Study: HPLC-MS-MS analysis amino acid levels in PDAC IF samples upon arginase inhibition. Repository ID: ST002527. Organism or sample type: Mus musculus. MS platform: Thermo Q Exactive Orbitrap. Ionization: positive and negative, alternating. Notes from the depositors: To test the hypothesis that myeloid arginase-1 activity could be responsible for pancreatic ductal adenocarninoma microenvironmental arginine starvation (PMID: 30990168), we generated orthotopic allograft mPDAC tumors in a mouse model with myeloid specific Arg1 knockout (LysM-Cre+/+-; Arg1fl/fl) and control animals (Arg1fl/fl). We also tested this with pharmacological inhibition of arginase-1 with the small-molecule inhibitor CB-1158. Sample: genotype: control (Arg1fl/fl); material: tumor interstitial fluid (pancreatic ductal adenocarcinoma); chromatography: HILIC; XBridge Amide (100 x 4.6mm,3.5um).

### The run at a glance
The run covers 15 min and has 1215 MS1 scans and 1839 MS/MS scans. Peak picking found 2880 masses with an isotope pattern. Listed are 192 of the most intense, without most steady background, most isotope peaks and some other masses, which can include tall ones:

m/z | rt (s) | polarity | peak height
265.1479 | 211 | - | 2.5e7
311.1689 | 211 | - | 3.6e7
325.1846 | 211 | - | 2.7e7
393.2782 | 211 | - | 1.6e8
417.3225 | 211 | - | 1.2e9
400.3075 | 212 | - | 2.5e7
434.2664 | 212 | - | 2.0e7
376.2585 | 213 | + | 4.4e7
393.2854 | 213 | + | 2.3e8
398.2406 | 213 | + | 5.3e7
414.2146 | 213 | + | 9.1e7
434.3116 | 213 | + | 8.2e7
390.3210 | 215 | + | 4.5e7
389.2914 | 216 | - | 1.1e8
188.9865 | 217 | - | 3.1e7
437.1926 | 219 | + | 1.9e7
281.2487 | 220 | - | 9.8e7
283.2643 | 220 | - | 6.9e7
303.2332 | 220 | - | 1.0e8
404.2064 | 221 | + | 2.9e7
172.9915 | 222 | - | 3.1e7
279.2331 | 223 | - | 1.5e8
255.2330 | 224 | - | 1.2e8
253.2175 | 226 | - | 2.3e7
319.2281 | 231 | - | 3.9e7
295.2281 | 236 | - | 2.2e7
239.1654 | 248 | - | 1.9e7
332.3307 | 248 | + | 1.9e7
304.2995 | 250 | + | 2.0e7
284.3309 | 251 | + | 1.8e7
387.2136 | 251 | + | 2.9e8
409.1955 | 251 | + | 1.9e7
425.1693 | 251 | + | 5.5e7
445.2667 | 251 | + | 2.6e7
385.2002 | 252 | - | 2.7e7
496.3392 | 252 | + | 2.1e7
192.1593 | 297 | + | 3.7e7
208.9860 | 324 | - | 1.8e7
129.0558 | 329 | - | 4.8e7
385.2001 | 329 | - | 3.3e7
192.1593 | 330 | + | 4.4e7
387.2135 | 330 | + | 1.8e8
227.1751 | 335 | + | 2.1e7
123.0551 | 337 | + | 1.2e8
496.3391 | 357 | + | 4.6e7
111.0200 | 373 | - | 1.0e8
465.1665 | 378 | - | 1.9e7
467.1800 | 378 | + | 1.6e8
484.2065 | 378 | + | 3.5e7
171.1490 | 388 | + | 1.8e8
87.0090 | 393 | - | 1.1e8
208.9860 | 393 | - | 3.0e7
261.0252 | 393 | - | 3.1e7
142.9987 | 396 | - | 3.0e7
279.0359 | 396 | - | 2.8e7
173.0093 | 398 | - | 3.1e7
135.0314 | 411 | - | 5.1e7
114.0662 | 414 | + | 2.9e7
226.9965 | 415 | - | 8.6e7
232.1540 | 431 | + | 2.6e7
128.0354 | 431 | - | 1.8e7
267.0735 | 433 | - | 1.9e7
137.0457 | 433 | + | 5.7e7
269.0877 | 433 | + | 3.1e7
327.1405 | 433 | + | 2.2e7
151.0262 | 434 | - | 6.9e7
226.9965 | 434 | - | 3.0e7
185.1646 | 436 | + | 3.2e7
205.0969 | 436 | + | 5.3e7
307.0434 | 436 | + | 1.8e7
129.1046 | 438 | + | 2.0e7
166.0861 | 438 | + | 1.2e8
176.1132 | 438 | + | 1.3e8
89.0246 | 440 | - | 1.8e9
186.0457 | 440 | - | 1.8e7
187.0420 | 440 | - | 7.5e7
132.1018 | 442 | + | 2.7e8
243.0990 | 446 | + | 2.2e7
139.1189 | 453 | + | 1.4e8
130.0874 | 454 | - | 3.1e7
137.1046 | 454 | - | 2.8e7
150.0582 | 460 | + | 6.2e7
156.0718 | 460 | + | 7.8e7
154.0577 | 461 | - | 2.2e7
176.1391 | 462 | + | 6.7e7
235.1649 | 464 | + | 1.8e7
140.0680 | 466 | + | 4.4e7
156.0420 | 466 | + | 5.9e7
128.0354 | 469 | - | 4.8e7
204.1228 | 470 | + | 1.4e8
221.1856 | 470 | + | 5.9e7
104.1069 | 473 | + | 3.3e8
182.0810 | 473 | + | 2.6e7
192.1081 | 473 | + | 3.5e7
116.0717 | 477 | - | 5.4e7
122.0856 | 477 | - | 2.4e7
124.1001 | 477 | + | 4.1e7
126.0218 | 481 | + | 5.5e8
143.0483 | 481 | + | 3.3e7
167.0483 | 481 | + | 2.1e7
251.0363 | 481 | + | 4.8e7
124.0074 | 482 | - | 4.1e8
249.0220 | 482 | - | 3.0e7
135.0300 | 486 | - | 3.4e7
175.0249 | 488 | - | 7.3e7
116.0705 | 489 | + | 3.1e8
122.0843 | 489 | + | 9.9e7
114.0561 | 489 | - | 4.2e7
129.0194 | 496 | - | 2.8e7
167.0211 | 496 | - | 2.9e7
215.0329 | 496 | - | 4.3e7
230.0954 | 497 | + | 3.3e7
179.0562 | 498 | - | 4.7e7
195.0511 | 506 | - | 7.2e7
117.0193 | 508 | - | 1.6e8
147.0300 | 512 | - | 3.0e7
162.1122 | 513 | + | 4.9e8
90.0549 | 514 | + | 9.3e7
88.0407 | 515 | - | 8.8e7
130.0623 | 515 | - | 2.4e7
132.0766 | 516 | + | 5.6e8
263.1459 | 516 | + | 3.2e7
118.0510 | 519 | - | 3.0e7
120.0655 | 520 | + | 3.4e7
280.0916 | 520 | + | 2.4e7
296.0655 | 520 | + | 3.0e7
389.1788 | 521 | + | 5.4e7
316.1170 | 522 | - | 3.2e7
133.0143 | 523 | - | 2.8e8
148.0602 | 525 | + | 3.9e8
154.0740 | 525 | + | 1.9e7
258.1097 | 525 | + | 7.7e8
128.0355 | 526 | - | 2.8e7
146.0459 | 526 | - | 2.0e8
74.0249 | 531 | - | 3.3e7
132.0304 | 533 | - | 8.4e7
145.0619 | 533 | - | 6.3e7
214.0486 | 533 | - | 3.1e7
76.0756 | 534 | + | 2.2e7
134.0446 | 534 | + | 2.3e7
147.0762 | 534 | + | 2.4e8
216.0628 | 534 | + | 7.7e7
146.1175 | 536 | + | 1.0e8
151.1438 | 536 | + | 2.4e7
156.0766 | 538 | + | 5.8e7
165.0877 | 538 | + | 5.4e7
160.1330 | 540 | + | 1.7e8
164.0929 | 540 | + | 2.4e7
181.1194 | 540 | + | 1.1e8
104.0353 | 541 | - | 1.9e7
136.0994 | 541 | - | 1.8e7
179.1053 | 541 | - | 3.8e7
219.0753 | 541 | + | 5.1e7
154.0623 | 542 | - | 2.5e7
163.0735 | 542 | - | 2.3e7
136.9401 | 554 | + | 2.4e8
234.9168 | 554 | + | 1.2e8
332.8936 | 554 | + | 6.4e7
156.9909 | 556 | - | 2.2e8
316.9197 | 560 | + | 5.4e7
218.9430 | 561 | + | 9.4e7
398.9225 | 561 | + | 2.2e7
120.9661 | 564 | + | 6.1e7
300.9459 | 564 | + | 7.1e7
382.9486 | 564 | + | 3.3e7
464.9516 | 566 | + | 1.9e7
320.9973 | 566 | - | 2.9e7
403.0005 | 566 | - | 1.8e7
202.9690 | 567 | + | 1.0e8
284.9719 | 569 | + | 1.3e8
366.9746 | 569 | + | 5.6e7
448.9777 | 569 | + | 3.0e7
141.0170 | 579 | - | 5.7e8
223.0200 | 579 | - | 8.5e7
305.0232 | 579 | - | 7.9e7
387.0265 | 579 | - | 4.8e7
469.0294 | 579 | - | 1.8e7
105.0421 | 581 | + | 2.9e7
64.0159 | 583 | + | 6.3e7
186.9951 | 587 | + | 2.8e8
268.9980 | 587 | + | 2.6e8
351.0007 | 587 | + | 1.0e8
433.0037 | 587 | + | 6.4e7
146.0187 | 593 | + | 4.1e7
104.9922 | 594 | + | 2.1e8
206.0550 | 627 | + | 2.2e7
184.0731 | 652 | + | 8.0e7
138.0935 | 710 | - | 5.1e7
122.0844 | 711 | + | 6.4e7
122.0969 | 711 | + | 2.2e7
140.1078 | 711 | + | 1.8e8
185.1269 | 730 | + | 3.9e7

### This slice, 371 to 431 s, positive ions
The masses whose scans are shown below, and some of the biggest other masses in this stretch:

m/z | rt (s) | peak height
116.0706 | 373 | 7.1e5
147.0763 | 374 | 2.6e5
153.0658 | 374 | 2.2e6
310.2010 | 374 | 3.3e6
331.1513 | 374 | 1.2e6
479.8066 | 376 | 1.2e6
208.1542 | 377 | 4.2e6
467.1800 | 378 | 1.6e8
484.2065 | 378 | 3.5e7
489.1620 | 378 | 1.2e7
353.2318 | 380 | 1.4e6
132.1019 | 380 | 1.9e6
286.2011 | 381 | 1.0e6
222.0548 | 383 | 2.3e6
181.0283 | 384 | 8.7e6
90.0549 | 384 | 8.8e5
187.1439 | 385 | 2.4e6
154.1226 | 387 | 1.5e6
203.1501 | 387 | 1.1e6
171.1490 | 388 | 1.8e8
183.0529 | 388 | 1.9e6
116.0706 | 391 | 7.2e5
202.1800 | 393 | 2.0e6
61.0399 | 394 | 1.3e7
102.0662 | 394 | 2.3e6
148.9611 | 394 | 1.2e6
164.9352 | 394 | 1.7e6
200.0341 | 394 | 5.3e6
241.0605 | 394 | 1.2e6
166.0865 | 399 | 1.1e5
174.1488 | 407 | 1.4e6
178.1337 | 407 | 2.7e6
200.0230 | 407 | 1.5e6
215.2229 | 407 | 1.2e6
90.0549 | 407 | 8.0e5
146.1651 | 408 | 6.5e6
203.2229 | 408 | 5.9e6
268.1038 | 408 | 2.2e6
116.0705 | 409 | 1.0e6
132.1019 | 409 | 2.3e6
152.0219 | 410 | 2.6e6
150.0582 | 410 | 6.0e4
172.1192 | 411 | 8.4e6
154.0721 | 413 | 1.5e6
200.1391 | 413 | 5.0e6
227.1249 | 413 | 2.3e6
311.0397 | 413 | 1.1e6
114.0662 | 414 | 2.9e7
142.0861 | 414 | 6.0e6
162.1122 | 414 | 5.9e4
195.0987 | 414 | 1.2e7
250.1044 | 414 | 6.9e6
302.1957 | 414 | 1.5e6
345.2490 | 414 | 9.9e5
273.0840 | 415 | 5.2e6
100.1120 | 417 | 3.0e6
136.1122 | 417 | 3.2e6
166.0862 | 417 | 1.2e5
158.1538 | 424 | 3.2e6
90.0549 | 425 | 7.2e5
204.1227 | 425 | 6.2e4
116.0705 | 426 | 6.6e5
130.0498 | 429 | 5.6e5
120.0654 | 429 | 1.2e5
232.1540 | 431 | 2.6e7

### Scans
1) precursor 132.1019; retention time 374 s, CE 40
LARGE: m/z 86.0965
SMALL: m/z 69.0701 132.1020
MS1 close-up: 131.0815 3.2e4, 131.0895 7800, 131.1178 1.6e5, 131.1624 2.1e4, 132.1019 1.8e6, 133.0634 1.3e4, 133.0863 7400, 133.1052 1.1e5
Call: Likely formula C6H13NO2 ([M+H]+, ion C6H14NO2+). Confidence 0.77.
Structure candidates for C6H13NO2 [M+H]+, most likely first: Leucine, CC(C)CC(N)C(=O)O (0.34); Isoleucine, CCC(C)C(N)C(=O)O (0.07); something else (0.59)
Peak formulas, by exact mass: 69.0701: C5H9+ loss of CH5NO2; 86.0965: C5H12N+ loss of CH2O2; 132.1020: C6H14NO2+ (precursor)

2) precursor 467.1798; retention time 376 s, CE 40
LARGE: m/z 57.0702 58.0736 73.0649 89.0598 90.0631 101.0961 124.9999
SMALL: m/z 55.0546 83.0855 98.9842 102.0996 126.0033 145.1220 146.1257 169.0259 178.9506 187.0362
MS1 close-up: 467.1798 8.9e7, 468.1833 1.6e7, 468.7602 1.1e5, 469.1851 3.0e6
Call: Likely formula C16H36O11P2 ([M+H]+, ion C16H37O11P2+). Confidence 0.82.
Structure candidates for C16H36O11P2 [M+H]+, most likely first: CCCCOCCOCCOP(=O)(O)OP(=O)(O)OCCOCCOCCCC (in silico) (0.20); something else (0.80)
Peak formulas, by exact mass: 55.0546: C4H7+; 57.0702: C4H9+; 73.0649: C4H9O+; 89.0598: C4H9O2+; 98.9842: H4O4P+; 101.0961: C6H13O+; 124.9999: C2H6O4P+; 169.0259: C4H10O5P+

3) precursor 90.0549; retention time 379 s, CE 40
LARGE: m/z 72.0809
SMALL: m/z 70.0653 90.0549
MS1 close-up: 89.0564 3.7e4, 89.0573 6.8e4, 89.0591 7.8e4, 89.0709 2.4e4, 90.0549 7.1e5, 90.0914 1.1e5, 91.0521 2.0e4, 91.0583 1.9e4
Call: Best ion formula, uncertain: C3H8NO2+. Much of the strong signal is not assigned to this ion.

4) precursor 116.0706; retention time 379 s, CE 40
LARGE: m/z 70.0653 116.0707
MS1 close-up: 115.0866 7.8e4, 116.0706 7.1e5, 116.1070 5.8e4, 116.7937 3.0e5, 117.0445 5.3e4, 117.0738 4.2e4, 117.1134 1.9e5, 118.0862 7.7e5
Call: [M+H]+ of C5H9NO2; best candidate, uncertain: Proline, O=C(O)C1CCCN1. Confidence 0.59. Likely class: Carboxylic acids and derivatives.
Structure candidates for C5H9NO2 [M+H]+, most likely first: Proline, O=C(O)C1CCCN1 (0.59); something else (0.41)
Peak formulas, by exact mass: 70.0653: C4H8N+ loss of CH2O2; 116.0707: C5H10NO2+ (precursor)

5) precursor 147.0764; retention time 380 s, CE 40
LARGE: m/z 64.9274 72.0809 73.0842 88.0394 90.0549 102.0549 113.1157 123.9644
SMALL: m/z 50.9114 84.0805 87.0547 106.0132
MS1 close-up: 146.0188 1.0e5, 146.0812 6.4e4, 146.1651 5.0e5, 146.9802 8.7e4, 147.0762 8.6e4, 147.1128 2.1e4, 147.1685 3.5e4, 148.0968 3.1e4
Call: Likely formula C5H10N2O3 ([M+H]+, ion C5H11N2O3+). The spectrum may be mixed.

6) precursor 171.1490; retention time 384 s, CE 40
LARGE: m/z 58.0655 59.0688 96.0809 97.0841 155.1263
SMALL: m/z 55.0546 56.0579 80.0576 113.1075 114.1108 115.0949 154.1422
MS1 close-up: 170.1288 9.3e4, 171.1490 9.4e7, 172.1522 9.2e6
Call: Best ion formula, uncertain: C9H19N2O+. Confidence 0.86.
Structure candidates for C9H18N2O [M+H]+, most likely first: CC1(C)CC(=NO)CC(C)(C)N1 (0.19); something else (0.81)
Peak formulas, by exact mass: 55.0546: C4H7+; 58.0655: C3H8N+; 96.0809: C6H10N+ loss of C3H9NO

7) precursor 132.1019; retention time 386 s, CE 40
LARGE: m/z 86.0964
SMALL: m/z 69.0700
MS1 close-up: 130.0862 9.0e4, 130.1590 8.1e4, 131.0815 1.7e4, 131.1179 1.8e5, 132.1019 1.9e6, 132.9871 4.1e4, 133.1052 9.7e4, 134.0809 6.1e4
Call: Likely formula C6H13NO2 ([M+H]+, ion C6H14NO2+). Confidence 0.86.
Structure candidates for C6H13NO2 [M+H]+, most likely first: Leucine, CC(C)CC(N)C(=O)O (0.34); Norleucine, CCCCC(N)C(=O)O (0.13); something else (0.53)
Peak formulas, by exact mass: 69.0700: C5H9+ loss of CH5NO2; 86.0964: C5H12N+ loss of CH2O2

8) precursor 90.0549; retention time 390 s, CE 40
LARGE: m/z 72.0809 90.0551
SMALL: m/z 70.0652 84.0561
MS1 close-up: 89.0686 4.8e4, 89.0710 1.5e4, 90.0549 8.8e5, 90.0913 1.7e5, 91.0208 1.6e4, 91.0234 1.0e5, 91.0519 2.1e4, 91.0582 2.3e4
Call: Best ion formula, uncertain: C3H8NO2+. Much of the strong signal is not assigned to this ion.

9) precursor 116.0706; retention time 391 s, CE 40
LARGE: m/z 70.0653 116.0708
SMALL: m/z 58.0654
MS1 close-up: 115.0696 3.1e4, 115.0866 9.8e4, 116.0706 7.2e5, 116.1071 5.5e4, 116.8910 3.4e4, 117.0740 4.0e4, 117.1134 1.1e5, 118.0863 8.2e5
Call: [M+H]+ of C5H9NO2; best candidate, uncertain: Proline, O=C(O)C1CCCN1. Confidence 0.59. Likely class: Carboxylic acids and derivatives.
Structure candidates for C5H9NO2 [M+H]+, most likely first: Proline, O=C(O)C1CCCN1 (0.59); something else (0.41)
Peak formulas, by exact mass: 70.0653: C4H8N+ loss of CH2O2; 116.0708: C5H10NO2+ (precursor)

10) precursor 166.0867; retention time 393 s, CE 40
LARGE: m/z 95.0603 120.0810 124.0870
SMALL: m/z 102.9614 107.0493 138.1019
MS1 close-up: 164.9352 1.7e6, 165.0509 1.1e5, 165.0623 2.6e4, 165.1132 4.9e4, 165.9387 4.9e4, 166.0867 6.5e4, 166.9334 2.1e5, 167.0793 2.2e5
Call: Neutral losses: CH2O2 to 120.0810. Fragments with one fitting formula: 124.0870 C6H10N3+, 120.0810 C8H10N+, 107.0493 C7H7O+, 95.0603 C5H7N2+. Commonly read as 120.0810 (phenylalanine immonium), though other structures fit. The spectrum may be mixed.

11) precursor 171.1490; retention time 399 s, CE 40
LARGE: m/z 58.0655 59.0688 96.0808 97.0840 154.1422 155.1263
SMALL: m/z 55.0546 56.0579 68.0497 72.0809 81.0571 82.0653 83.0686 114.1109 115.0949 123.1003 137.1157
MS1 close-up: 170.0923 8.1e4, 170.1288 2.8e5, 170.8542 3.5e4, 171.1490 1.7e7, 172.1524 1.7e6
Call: Best ion formula, uncertain: C9H19N2O+. Confidence 0.86.
Structure candidates for C9H18N2O [M+H]+, most likely first: CC1(C)CC(=NO)CC(C)(C)N1 (0.19); something else (0.81)
Peak formulas, by exact mass: 55.0546: C4H7+; 58.0655: C3H8N+; 72.0809: C4H10N+ loss of C5H9NO; 96.0808: C6H10N+ loss of C3H9NO

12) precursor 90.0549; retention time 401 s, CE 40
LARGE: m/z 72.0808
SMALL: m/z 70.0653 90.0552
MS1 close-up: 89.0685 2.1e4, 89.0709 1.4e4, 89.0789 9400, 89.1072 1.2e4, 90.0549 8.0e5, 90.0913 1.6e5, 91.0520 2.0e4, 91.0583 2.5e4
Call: Composition C3H8NO2+; not identified further. Much of the strong signal is not assigned to this ion.

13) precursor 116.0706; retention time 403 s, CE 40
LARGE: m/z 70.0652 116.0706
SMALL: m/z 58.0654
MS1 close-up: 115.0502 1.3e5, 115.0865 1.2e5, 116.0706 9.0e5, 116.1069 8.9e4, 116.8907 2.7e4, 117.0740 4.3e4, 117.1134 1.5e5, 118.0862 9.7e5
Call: [M+H]+ of C5H9NO2; best candidate, uncertain: Proline, O=C(O)C1CCCN1. Confidence 0.59.
Structure candidates for C5H9NO2 [M+H]+, most likely first: Proline, O=C(O)C1CCCN1 (0.59); something else (0.41)
Peak formulas, by exact mass: 70.0652: C4H8N+ loss of CH2O2; 116.0706: C5H10NO2+ (precursor)

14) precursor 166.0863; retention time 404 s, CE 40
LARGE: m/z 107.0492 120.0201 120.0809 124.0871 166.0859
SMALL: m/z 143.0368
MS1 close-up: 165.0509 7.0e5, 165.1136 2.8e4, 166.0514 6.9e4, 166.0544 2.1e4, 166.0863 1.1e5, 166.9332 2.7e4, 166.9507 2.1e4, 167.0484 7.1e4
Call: Likely formula C9H11NO2 ([M+H]+, ion C9H12NO2+). Confidence 0.85. The spectrum may be mixed.
Structure candidates for C9H11NO2 [M+H]+, most likely first: Phenylalanine, NC(Cc1ccccc1)C(=O)O (0.34); something else (0.66)
Peak formulas, by exact mass: 107.0492: C7H7O+ loss of C2H5NO; 120.0201: C7H4O2+•; 120.0809: C8H10N+ loss of CH2O2; 166.0859: C9H12NO2+ (precursor)

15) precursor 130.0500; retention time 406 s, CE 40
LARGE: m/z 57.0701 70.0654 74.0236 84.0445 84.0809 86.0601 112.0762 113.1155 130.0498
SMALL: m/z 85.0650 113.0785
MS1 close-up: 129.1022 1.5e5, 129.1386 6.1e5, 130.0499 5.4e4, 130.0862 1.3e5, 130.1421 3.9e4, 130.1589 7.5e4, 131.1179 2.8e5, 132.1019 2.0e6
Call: Best ion formula, uncertain: C5H8NO3+. The spectrum may be mixed.

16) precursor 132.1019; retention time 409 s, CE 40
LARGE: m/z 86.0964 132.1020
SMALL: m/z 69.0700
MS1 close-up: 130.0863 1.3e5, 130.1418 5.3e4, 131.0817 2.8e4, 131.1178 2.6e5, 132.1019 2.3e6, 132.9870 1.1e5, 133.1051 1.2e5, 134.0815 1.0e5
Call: Tentatively Isoleucine, CCC(C)C(N)C(=O)O or a related isomer (C6H13NO2, [M+H]+). Confidence 0.53.
Structure candidates for C6H13NO2 [M+H]+, most likely first: Isoleucine, CCC(C)C(N)C(=O)O (0.32); Leucine, CC(C)CC(N)C(=O)O (0.09); Norleucine, CCCCC(N)C(=O)O (0.03); something else (0.56)
Peak formulas, by exact mass: 69.0700: C5H9+ loss of CH5NO2; 86.0964: C5H12N+ loss of CH2O2; 132.1020: C6H14NO2+ (precursor)

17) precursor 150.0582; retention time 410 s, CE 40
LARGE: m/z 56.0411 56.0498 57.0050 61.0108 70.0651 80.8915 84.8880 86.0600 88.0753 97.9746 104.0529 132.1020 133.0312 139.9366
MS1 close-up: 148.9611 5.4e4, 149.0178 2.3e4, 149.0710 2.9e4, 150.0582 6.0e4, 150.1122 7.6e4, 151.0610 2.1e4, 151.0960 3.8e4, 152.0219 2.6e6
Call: Neutral losses: CH2O2 to 104.0529. Fragments with one fitting formula: 88.0753 C4H10NO+, 86.0600 C4H8NO+, 70.0651 C4H8N+, 56.0498 C3H6N+. Commonly read as 70.0651 (proline immonium), though other structures fit. The spectrum may be mixed.

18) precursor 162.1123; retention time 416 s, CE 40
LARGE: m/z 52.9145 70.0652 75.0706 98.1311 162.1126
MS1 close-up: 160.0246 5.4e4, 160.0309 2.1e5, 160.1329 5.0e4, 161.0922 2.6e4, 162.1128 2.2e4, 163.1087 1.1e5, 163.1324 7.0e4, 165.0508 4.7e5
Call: Best ion formula, uncertain: C7H16NO3+.

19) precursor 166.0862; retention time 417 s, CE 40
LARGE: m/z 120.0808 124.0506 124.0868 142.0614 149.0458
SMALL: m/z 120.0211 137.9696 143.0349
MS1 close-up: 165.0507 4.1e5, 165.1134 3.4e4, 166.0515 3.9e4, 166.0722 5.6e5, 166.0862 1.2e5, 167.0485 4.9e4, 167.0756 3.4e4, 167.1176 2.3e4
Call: Likely formula C9H11NO2 ([M+H]+, ion C9H12NO2+). The spectrum may be mixed.

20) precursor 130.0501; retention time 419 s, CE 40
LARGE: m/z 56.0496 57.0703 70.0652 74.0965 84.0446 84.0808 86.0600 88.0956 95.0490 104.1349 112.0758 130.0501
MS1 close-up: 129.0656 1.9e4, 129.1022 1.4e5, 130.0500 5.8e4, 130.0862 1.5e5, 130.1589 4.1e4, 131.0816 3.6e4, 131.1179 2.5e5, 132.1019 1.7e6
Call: Best ion formula, uncertain: C5H8NO3+. Confidence 0.56. The spectrum may be mixed.
Structure candidates, most likely first: glutamic acid, NC(CCC(=O)O)C(=O)O as [M+H-H2O]+ (0.13); 4-Oxoproline, O=C1CNC(C(=O)O)C1 as [M+H]+ (0.04); something else (0.83)
Peak formulas, by exact mass: 56.0496: C3H6N+ loss of C2H2O3; 84.0446: C4H6NO+ loss of CH2O2; 86.0600: C4H8NO+ loss of CO2; 130.0501: C5H8NO3+ (precursor)

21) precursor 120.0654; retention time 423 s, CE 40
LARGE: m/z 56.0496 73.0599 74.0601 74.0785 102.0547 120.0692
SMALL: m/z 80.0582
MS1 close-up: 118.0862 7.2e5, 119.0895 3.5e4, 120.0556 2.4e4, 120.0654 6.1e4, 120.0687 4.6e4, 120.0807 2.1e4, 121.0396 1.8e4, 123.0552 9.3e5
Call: [M+H]+ of C4H9NO3; best candidate, uncertain: threonine, CC(O)C(N)C(=O)O. Confidence 0.65. The spectrum may be mixed.
Structure candidates for C4H9NO3 [M+H]+, most likely first: threonine, CC(O)C(N)C(=O)O (0.65); Homoserine, NC(CCO)C(=O)O (0.05); something else (0.30)
Peak formulas, by exact mass: 56.0496: C3H6N+ loss of CH2O2 + H2O; 74.0601: C3H8NO+ loss of CH2O2; 102.0547: C4H8NO2+ loss of H2O

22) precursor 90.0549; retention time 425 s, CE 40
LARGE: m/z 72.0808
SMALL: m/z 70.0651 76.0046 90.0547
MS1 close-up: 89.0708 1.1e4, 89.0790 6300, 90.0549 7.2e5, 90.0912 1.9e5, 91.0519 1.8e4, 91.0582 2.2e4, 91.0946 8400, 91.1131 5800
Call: Composition C3H8NO2+; not identified further. Much of the strong signal is not assigned to this ion.

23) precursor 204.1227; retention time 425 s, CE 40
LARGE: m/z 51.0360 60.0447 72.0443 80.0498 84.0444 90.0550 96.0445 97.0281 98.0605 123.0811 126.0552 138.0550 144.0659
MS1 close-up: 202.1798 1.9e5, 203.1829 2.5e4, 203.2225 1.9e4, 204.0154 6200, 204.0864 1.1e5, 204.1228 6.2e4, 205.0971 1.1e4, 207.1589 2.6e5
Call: Best ion formula, uncertain: C9H18NO4+. Confidence 0.87. The spectrum may be mixed.
Peak formulas, by exact mass: 60.0447: C2H6NO+; 72.0443: C3H6NO+; 80.0498: C5H6N+; 84.0444: C4H6NO+; 90.0550: C3H8NO2+; 96.0445: C5H6NO+; 97.0281: C5H5O2+; 98.0605: C5H8NO+; 123.0811: C8H11O+; 126.0552: C6H8NO2+; 138.0550: C7H8NO2+; 144.0659: C6H10NO3+ loss of C3H8O

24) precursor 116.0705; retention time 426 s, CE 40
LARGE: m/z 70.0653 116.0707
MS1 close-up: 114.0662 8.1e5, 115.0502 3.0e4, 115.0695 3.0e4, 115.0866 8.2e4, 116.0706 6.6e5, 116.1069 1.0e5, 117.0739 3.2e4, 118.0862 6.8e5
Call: [M+H]+ of C5H9NO2, probably Proline, O=C(O)C1CCCN1. Confidence 0.72.
Structure candidates for C5H9NO2 [M+H]+, most likely first: Proline, O=C(O)C1CCCN1 (0.72); something else (0.28)
Peak formulas, by exact mass: 70.0653: C4H8N+ pyrrolinium (proline/pyrrolidine immonium); 116.0707: C5H10NO2+ (precursor)

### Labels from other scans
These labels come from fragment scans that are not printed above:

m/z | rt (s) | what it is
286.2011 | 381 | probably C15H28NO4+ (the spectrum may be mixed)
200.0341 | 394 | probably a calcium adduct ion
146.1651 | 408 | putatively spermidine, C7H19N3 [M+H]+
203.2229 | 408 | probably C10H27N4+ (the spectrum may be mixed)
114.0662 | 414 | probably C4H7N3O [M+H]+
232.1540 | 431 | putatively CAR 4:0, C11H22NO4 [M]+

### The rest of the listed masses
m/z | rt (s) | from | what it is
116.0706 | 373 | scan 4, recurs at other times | tentatively Proline, C5H9NO2 [M+H]+ (perhaps background, or a peak's tail)
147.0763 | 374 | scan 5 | probably C5H10N2O3 [M+H]+ (the spectrum may be mixed)
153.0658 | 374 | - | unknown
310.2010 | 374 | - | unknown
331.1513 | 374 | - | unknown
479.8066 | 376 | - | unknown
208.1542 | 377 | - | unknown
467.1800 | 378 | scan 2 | probably C16H36O11P2 [M+H]+
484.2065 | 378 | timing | probably [M+NH4]+ of the molecule that gives 467.1800 (C16H36O11P2)
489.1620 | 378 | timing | probably [M+Na]+ of the molecule that gives 467.1800 (C16H36O11P2)
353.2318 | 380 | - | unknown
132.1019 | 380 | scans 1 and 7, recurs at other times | probably C6H13NO2 [M+H]+ (perhaps background, or a peak's tail)
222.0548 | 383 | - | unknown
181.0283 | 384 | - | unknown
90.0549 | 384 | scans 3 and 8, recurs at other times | tentatively C3H8NO2+ (the spectrum may be mixed) (perhaps background, or a peak's tail)
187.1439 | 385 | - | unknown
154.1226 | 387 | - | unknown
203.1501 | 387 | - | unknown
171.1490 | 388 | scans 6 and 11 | tentatively C9H19N2O+
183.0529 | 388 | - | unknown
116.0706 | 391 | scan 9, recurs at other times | tentatively Proline, C5H9NO2 [M+H]+ (perhaps background, or a peak's tail)
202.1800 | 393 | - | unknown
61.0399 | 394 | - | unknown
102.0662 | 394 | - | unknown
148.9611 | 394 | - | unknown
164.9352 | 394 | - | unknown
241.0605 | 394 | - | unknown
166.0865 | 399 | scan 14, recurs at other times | probably C9H11NO2 [M+H]+ (the spectrum may be mixed) (perhaps background, or a peak's tail)
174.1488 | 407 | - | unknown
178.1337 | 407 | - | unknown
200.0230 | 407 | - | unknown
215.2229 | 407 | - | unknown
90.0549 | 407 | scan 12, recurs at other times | probably C3H8NO2+ (the spectrum may be mixed) (perhaps background, or a peak's tail)
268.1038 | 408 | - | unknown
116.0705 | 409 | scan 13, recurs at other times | tentatively Proline, C5H9NO2 [M+H]+ (perhaps background, or a peak's tail)
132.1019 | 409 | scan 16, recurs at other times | tentatively Isoleucine or an isomer, C6H13NO2 [M+H]+ (perhaps background, or a peak's tail)
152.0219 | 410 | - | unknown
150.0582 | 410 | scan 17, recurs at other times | unknown (perhaps background, or a peak's tail)
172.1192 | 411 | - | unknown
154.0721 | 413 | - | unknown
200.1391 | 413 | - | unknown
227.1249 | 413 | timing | probably [2M+H]+ of the molecule that gives 114.0662 (C4H7N3O)
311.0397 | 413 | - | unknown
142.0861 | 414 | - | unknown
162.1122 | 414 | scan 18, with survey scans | probably an isotope peak of 160.1159, and not the ion that its scan alone suggests
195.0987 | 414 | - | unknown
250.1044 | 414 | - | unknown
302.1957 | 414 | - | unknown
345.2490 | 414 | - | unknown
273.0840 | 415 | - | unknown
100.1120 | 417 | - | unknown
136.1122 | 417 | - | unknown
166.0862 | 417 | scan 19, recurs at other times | probably C9H11NO2 [M+H]+ (the spectrum may be mixed) (perhaps background, or a peak's tail)
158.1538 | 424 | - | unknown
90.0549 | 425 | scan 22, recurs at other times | probably C3H8NO2+ (the spectrum may be mixed) (perhaps background, or a peak's tail)
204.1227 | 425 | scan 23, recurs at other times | tentatively C9H18NO4+ (the spectrum may be mixed) (perhaps background, or a peak's tail)
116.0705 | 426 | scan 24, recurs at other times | likely Proline, C5H9NO2 [M+H]+ (perhaps background, or a peak's tail)
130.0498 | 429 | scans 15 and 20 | tentatively C5H8NO3+ (the spectrum may be mixed)
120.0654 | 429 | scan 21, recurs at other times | tentatively threonine, C4H9NO3 [M+H]+ (the spectrum may be mixed) (perhaps background, or a peak's tail)

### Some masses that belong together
- At 378 s, 3 masses probably come from one molecule, C16H36O11P2: 467.1800 [M+H]+, 489.1620 [M+Na]+ and 484.2065 [M+NH4]+.
- At 414 s, 2 masses probably come from one molecule, C4H7N3O: 114.0662 [M+H]+ and 227.1249 [2M+H]+.